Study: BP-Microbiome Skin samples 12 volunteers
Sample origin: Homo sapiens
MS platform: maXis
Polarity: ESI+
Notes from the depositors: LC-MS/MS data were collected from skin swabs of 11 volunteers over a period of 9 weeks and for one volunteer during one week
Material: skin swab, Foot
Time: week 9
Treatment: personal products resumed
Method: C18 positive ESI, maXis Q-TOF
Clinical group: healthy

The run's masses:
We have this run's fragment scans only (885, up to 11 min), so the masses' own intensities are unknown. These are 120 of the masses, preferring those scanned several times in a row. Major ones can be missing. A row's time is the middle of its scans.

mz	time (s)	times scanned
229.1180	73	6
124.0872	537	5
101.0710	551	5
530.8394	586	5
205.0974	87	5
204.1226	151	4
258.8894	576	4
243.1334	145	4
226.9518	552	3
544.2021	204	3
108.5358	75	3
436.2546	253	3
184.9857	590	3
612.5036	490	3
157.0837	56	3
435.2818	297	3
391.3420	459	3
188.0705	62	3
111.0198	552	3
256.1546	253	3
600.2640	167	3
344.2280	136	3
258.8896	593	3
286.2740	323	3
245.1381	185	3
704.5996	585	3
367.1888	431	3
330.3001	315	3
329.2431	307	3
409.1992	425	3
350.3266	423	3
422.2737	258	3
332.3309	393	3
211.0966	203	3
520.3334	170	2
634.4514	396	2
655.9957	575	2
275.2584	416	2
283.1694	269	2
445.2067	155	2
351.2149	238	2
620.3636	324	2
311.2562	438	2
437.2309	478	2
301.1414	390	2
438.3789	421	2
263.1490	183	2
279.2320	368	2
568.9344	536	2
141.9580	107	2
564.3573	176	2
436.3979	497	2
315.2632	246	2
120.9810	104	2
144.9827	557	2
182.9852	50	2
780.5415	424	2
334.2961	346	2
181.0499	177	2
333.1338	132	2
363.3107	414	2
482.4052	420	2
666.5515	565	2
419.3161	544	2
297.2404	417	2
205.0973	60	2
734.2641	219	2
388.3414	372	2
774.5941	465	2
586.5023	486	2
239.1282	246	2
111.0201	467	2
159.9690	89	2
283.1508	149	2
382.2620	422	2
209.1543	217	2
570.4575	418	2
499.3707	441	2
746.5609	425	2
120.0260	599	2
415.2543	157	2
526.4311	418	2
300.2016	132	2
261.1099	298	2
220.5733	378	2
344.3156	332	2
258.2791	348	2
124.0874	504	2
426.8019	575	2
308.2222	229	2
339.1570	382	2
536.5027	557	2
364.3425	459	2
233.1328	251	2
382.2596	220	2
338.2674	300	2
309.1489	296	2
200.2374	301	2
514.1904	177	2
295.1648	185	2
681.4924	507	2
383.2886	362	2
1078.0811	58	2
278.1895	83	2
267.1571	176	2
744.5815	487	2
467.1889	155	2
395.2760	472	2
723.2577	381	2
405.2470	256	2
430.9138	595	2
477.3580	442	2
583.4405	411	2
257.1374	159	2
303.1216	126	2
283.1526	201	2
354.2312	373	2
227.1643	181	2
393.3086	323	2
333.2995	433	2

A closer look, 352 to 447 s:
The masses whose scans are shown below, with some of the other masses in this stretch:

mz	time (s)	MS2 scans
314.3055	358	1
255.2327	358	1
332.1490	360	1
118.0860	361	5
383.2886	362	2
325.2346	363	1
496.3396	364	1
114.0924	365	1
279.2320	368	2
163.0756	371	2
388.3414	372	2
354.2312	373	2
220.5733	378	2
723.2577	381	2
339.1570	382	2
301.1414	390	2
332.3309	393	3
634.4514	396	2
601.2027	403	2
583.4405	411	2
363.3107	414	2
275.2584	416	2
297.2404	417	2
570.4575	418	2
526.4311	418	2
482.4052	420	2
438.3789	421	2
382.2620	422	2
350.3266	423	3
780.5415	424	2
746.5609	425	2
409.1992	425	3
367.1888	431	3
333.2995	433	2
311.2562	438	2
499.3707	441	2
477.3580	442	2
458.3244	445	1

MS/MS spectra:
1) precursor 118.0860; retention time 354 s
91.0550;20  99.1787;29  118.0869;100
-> Tentative composition C5H12NO2+. A better scan would help confirm this.

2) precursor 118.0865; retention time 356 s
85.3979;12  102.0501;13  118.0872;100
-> Ion formula C5H12NO2+; adduct and structure open. A better scan would help confirm this.

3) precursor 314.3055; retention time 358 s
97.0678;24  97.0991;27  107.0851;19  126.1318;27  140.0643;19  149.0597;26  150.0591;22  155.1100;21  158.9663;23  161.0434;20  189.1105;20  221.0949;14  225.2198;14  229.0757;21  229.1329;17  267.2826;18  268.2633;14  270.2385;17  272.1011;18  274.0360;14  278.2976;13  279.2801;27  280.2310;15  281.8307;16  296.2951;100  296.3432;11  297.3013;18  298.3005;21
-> Ion formula C19H40NO2+; adduct and structure open. Much of the strong signal is not assigned to this ion.

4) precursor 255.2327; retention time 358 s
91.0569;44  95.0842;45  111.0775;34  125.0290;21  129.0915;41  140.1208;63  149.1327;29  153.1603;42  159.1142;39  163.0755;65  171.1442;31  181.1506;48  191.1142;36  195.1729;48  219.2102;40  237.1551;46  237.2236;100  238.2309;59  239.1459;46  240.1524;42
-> Tentative composition C16H31O2+. Much of the strong signal is not assigned to this ion.

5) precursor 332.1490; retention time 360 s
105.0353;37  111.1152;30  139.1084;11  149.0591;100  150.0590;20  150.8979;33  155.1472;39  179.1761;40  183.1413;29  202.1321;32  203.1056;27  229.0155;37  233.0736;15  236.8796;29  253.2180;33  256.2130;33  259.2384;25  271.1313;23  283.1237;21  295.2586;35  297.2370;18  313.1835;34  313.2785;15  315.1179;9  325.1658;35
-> Tentative composition C18H22NO5+. Much of the strong signal is not assigned to this ion.

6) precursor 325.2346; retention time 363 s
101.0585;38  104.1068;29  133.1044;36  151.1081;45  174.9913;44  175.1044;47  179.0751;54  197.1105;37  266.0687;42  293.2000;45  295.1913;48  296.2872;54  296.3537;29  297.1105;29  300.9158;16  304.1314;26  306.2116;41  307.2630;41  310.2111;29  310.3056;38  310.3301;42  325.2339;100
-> Tentative composition C17H34NaO4+. Another ion of the same compound would help confirm this. Much of the strong signal is not assigned to this ion.

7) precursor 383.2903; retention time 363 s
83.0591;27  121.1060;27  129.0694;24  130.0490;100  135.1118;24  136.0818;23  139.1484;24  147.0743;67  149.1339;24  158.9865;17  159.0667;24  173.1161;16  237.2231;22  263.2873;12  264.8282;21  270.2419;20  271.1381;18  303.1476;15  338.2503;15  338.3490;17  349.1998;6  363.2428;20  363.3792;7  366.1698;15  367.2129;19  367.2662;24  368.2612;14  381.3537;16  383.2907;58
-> Tentatively the lipid FA 16:1 amide of glutamine (C21H38N2O4, [M+H]+).

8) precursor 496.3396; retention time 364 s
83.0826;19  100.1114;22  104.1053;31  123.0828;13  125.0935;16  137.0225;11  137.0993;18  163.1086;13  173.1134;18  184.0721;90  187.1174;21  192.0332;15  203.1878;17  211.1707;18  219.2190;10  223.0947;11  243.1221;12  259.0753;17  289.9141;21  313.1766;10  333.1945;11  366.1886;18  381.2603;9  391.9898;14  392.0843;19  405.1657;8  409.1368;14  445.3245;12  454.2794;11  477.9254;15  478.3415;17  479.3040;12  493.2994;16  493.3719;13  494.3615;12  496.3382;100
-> Tentative composition C24H51NO7P+.

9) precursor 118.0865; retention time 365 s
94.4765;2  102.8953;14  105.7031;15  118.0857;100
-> Tentative composition C5H12NO2+. A better scan would help confirm this.

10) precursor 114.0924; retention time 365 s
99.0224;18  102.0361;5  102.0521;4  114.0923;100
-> Tentative composition C6H12NO+. A better scan would help confirm this.

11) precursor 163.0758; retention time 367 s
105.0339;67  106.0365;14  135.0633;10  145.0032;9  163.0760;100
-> Ion C10H11O2+, likely [M+H]+ of C10H10O2; structure open.
Fragment ions: 105.0339 C7H5O+ | 163.0760 precursor
Ranked candidates for C10H10O2 [M+H]+: Benzoylacetone, CC(=O)CC(=O)c1ccccc1 (30%) | Allyl benzoate, C=CCOC(=O)c1ccccc1 (11%) | 1-(7-methoxycyclohepta-1,3,4,6-tetraen-1-yl)ethanone, COC1=CC=C=CC=C1C(C)=O (6%) | not listed (53%)

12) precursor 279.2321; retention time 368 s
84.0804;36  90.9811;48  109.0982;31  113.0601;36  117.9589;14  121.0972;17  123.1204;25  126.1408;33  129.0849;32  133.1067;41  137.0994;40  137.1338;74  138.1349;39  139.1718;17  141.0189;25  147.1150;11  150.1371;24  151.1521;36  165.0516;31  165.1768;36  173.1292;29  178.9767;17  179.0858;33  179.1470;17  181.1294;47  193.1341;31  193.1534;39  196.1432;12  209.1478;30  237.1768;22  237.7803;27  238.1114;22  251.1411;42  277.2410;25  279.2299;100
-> Small ions: 137.1338 C10H17+.

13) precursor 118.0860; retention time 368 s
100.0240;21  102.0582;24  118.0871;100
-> Tentative composition C5H12NO2+. A better scan would help confirm this.

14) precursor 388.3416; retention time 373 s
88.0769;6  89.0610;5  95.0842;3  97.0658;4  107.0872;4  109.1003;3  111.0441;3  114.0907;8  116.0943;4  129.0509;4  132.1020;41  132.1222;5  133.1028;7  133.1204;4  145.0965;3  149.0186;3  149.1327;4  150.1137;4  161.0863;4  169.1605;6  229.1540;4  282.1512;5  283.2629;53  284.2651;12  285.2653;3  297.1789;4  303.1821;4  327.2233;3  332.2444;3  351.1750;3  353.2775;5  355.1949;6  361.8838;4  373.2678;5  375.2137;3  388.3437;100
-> Tentative composition C22H46NO4+.
Fragment ions: 88.0769 C4H10NO+ | 95.0842 C7H11+ | 97.0658 C6H9O+ | 109.1003 C8H13+ | 111.0441 C6H7O2+ | 114.0907 C6H12NO+ | 132.1020 C6H14NO2+ | 149.1327 C11H17+ | 150.1137 C6H16NO3+ | 283.2629 C18H35O2+ | 388.3437 precursor

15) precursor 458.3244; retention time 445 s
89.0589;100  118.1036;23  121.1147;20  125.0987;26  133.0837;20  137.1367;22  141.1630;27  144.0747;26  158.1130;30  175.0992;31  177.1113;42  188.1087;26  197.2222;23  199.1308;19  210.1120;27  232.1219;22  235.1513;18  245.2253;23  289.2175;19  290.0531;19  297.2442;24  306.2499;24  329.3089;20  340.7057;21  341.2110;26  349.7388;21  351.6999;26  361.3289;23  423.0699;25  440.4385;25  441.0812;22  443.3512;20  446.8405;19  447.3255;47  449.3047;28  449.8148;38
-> Small ions: 141.1630 C10H21+, 89.0589 C4H9O2+. Possible markers: 89.0589 (polyethylene glycol unit).

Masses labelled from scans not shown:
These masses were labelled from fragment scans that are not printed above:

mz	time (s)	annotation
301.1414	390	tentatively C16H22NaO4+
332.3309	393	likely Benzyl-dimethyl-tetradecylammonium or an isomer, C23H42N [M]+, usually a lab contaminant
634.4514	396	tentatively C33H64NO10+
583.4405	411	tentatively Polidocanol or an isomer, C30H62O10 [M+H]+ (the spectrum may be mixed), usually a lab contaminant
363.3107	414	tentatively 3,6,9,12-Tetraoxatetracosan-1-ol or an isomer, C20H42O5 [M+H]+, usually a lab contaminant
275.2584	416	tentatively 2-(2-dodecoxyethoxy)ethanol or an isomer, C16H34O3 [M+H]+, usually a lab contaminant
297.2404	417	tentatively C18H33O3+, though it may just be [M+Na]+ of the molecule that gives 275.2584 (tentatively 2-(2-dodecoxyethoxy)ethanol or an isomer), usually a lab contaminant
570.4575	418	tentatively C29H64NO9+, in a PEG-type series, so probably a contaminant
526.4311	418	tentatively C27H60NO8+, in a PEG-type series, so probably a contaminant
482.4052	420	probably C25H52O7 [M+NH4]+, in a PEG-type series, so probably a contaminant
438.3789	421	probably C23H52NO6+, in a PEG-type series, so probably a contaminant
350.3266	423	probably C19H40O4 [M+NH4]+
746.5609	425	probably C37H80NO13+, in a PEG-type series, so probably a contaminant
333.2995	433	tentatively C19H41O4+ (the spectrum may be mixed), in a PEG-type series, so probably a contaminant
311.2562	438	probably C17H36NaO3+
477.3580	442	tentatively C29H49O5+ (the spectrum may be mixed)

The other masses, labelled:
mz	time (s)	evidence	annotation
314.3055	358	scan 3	probably C19H40NO2+ (the spectrum may be mixed)
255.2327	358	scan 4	tentatively C16H31O2+ (the spectrum may be mixed)
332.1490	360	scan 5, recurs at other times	tentatively C18H22NO5+ (the spectrum may be mixed) (perhaps background, or a peak's tail)
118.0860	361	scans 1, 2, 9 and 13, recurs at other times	tentatively C5H12NO2+ (perhaps background, or a peak's tail)
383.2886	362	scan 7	tentatively FA 16:1 amide of glutamine, C21H38N2O4 [M+H]+
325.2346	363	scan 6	tentatively C17H34NaO4+ (the spectrum may be mixed)
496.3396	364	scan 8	tentatively C24H51NO7P+
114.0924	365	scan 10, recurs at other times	tentatively C6H12NO+ (perhaps background, or a peak's tail)
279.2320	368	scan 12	unassigned
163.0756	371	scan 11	probably C10H10O2 [M+H]+
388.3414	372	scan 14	tentatively C22H46NO4+
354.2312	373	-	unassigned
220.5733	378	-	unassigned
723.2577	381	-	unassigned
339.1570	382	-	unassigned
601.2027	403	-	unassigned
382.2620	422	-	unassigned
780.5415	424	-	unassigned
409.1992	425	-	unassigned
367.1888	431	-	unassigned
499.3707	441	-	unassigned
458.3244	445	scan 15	unassigned